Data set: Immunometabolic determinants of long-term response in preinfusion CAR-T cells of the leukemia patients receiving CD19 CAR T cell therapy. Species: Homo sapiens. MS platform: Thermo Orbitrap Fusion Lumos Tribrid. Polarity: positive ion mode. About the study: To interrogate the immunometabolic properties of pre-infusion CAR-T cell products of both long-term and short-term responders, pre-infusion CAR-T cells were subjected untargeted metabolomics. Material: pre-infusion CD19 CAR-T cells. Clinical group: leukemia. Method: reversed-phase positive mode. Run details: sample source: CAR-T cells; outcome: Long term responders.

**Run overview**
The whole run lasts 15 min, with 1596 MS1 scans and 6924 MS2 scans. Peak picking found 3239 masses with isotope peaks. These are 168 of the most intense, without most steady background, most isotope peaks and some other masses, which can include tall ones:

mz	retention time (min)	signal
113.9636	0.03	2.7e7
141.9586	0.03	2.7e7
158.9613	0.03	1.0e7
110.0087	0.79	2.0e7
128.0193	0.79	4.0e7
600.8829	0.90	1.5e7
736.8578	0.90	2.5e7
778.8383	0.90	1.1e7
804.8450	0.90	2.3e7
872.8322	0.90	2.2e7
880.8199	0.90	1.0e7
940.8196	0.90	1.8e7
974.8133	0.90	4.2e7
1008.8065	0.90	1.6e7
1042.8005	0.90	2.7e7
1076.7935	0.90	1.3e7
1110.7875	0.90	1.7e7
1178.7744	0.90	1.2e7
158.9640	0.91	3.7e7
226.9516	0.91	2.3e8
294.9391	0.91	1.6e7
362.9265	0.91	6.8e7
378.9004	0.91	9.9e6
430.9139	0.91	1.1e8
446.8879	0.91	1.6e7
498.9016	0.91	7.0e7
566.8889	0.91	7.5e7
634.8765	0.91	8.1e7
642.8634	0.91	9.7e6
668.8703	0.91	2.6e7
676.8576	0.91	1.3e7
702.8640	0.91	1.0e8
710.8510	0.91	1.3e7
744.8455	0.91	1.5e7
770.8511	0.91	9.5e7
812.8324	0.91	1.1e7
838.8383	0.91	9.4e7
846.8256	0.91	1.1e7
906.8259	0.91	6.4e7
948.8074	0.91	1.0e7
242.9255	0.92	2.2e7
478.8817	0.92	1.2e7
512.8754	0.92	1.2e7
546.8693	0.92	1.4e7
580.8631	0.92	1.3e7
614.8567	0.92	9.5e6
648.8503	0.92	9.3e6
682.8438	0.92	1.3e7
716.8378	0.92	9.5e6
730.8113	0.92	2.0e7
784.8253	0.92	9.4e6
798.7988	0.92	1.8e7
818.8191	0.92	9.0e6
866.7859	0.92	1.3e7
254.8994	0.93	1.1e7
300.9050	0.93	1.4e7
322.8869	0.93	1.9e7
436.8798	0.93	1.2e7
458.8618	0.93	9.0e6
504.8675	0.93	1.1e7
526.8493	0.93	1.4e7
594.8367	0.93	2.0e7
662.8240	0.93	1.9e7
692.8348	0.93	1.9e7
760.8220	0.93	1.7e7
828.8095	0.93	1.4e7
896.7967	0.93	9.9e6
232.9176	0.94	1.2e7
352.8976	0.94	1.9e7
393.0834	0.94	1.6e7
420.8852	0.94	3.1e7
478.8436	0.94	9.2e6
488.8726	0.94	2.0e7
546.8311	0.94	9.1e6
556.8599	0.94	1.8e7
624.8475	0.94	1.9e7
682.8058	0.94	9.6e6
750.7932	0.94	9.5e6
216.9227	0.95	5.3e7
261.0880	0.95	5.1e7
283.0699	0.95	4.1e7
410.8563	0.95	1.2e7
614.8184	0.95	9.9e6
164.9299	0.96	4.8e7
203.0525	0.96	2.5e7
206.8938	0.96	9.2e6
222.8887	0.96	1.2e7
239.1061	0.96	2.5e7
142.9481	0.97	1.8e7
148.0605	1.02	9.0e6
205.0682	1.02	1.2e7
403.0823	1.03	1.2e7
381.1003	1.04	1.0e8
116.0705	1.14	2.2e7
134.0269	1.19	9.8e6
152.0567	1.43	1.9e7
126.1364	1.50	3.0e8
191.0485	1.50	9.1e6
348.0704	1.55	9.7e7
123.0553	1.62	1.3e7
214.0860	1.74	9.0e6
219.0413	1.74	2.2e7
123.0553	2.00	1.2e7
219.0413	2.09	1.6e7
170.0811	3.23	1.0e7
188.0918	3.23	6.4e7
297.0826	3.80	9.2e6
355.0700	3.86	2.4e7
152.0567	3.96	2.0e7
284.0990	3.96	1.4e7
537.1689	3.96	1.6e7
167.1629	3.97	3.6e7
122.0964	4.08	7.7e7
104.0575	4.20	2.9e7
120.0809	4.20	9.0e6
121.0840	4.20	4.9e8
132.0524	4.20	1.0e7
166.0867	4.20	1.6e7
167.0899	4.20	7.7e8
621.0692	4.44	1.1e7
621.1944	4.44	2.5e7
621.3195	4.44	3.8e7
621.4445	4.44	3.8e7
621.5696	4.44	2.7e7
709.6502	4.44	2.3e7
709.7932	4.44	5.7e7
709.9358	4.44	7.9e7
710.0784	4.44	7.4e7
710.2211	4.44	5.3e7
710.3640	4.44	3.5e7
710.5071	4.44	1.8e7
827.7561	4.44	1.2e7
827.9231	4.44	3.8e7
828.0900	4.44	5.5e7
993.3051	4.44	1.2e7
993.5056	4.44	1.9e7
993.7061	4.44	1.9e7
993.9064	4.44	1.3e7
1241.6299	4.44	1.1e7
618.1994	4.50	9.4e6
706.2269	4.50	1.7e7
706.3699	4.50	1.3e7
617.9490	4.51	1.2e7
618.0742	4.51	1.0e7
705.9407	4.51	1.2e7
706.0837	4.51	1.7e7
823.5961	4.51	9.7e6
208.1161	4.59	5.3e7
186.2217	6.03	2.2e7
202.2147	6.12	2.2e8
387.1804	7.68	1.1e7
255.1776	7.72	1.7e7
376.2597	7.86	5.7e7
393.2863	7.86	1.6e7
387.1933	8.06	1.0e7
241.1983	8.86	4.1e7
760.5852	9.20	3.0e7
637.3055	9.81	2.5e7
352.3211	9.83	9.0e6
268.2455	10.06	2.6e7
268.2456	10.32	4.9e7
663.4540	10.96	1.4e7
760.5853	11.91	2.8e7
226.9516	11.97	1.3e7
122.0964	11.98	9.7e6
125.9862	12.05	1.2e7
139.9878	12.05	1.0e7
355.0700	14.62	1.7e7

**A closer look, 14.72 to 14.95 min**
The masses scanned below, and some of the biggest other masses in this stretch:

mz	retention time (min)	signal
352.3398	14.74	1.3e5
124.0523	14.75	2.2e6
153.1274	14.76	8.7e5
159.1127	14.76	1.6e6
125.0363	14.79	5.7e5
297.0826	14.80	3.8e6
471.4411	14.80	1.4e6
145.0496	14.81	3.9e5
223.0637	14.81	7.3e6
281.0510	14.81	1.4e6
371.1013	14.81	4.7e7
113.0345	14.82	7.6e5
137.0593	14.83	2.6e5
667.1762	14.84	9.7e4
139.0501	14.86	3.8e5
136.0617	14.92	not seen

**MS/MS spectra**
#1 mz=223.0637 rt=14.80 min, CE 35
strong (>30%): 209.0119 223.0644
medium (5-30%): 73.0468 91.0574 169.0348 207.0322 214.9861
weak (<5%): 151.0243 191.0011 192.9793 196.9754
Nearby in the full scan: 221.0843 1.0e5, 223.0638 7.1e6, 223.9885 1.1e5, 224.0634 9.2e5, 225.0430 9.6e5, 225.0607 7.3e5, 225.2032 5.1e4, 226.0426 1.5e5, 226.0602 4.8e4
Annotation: Reads as metal adduct ion.

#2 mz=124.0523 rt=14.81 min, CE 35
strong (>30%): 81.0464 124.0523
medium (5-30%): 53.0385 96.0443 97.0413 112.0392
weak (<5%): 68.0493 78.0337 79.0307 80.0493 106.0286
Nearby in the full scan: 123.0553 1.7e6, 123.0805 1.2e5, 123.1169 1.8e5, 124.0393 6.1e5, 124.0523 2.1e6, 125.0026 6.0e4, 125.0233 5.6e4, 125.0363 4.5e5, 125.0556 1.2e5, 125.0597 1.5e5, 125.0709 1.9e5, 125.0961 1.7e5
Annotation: Neutral losses: HCN to 97.0413, HNCO to 81.0464. Small ions: 96.0443 C5H6NO+, 80.0493 C5H6N+, 53.0385 C4H5+.

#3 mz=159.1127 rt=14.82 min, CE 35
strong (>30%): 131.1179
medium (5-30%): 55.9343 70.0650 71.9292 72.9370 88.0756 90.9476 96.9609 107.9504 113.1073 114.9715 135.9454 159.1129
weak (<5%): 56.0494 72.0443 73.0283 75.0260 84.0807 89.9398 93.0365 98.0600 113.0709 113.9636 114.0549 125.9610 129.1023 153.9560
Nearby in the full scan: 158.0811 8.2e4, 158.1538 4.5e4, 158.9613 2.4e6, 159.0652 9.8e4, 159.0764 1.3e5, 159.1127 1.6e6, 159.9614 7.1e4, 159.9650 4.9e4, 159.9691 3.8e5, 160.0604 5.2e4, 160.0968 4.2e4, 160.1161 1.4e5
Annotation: [M+H]+ of C7H14N2O2; a weak lead is 4-(2-hydroxyethyl)piperazine-1-carbaldehyde, O=CN1CCN(CCO)CC1 or something close to it. The spectrum may be mixed.
Structure candidates for C7H14N2O2 [M+H]+, most likely first: 4-(2-hydroxyethyl)piperazine-1-carbaldehyde, O=CN1CCN(CCO)CC1: 39%; 2-(2-hydroxyethyl)piperazine-1-carbaldehyde, O=CN1CCNCC1CCO: 3%; something else: 58%
Peak assignments: 70.0650 C4H8N+ loss of C3H7NO2; 88.0756 C4H10NO+ loss of C3H5NO; 113.1073 C6H13N2+ loss of CH2O2; 131.1179 C6H15N2O+ loss of CO; 159.1129 C7H15N2O2+ precursor

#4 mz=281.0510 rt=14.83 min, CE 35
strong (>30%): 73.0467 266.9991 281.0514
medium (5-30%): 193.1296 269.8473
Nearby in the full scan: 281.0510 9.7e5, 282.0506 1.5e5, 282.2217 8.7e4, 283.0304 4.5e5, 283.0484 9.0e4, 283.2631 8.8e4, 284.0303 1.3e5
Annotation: Reads as siloxane background ion. This scan alone may not settle the call.

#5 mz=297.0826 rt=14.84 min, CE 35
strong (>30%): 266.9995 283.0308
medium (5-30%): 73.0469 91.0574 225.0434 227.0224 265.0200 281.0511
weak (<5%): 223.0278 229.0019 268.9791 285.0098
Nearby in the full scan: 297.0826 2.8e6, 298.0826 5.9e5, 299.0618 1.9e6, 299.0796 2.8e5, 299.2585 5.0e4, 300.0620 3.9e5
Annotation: Reads as siloxane background ion.

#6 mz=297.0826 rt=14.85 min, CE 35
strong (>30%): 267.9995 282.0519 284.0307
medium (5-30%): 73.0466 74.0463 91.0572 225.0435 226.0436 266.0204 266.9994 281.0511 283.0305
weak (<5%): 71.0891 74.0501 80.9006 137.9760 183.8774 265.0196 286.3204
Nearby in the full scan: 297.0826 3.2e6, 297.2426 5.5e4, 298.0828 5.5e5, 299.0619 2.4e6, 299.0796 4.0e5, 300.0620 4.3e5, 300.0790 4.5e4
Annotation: Reads as metal adduct ion.

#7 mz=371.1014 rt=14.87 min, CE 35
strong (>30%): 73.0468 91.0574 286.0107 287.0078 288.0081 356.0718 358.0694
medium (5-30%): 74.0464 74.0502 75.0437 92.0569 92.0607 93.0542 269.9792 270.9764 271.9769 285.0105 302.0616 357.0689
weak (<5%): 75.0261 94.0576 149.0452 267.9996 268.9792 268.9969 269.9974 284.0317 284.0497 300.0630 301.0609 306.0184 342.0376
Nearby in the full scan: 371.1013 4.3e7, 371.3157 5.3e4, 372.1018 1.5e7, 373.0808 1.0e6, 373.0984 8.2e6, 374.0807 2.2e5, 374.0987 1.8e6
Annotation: Reads as metal adduct ion.

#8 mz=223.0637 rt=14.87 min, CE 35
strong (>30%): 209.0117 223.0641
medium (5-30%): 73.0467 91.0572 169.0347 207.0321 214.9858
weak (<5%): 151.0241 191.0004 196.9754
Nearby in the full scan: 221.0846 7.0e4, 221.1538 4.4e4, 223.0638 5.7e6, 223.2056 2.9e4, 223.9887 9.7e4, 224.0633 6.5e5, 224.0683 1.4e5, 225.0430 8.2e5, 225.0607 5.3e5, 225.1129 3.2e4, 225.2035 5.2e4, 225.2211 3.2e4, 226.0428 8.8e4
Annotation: Reads as metal adduct ion.

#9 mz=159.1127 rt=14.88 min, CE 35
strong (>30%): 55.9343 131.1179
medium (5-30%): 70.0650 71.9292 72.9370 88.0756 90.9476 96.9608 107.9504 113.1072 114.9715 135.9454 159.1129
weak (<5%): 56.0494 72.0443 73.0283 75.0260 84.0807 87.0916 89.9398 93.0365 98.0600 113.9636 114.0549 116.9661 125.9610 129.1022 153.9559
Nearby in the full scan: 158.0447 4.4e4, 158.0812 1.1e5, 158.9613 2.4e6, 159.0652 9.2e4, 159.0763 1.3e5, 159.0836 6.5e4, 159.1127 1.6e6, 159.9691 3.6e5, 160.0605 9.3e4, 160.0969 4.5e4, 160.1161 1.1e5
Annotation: [M+H]+ of C7H14N2O2; a weak lead is 4-(2-hydroxyethyl)piperazine-1-carbaldehyde, O=CN1CCN(CCO)CC1 or something close to it. The spectrum may be mixed.
Structure candidates for C7H14N2O2 [M+H]+, most likely first: 4-(2-hydroxyethyl)piperazine-1-carbaldehyde, O=CN1CCN(CCO)CC1: 39%; 2-(2-hydroxyethyl)piperazine-1-carbaldehyde, O=CN1CCNCC1CCO: 3%; something else: 58%
Peak assignments: 70.0650 C4H8N+ loss of C3H7NO2; 88.0756 C4H10NO+ loss of C3H5NO; 98.0600 C5H8NO+ loss of C2H7NO; 113.1072 C6H13N2+ loss of CH2O2; 131.1179 C6H15N2O+ loss of CO; 159.1129 C7H15N2O2+ precursor

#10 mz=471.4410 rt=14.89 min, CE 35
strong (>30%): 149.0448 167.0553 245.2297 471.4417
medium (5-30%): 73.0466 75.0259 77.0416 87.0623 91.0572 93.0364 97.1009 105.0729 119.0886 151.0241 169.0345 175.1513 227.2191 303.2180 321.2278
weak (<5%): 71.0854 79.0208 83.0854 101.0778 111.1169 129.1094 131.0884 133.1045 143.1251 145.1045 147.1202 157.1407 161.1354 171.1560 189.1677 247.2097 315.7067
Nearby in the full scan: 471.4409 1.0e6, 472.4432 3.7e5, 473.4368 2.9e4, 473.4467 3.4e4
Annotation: Small ions: 149.0448 C5H9O5+, 111.1169 C8H15+, 97.1009 C7H13+.

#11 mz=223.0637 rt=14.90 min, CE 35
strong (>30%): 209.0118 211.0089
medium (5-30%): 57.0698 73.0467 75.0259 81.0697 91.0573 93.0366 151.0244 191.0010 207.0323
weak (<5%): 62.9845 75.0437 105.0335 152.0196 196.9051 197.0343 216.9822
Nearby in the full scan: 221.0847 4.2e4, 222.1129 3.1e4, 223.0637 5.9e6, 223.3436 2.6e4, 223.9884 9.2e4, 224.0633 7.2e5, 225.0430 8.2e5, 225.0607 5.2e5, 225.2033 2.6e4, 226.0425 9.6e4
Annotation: Small ions: 81.0697 C6H9+, 57.0698 C4H9+.

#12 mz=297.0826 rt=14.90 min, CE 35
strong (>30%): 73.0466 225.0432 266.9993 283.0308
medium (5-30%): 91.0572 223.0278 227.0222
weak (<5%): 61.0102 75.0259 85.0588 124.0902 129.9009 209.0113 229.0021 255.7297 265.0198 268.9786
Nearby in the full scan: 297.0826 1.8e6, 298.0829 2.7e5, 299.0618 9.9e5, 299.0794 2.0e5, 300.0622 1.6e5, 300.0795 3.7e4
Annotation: Reads as siloxane background ion.

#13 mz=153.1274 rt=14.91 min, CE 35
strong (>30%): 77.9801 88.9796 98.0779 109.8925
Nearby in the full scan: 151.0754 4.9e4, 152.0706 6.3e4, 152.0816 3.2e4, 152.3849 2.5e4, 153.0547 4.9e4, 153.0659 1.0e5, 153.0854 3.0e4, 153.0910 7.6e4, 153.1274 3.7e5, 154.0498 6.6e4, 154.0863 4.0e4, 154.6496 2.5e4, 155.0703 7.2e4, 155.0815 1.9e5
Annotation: Likely formula C10H16O ([M+H]+, ion C10H17O+). Some main peaks are unassigned, so the spectrum may be mixed.

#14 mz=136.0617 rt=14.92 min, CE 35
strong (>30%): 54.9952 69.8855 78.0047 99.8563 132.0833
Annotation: Ion formula probably C5H6N5+. Some main peaks are unassigned, so the spectrum may be mixed.

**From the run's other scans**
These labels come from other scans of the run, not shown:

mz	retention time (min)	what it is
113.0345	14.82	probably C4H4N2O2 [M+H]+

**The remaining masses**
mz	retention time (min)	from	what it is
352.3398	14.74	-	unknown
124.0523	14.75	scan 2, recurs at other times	unknown (perhaps background, or a peak's tail)
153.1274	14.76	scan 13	probably C10H16O [M+H]+ (the spectrum may be mixed)
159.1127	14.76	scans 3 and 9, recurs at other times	tentatively 4-(2-hydroxyethyl)piperazine-1-carbaldehyde or an isomer, C7H14N2O2 [M+H]+ (the spectrum may be mixed), usually a lab contaminant (perhaps background, or a peak's tail)
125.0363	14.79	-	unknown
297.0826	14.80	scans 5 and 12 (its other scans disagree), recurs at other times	probably a siloxane background ion (perhaps background, or a peak's tail)
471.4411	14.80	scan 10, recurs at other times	unknown (perhaps background, or a peak's tail)
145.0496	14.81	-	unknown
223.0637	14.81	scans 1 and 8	probably a metal adduct ion
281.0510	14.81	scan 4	probably a siloxane background ion
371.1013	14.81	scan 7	probably a metal adduct ion
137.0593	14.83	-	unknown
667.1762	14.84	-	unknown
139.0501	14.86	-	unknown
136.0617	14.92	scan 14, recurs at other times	tentatively C5H6N5+ (the spectrum may be mixed) (not in the survey scan, so doubtful) (perhaps background, or a peak's tail)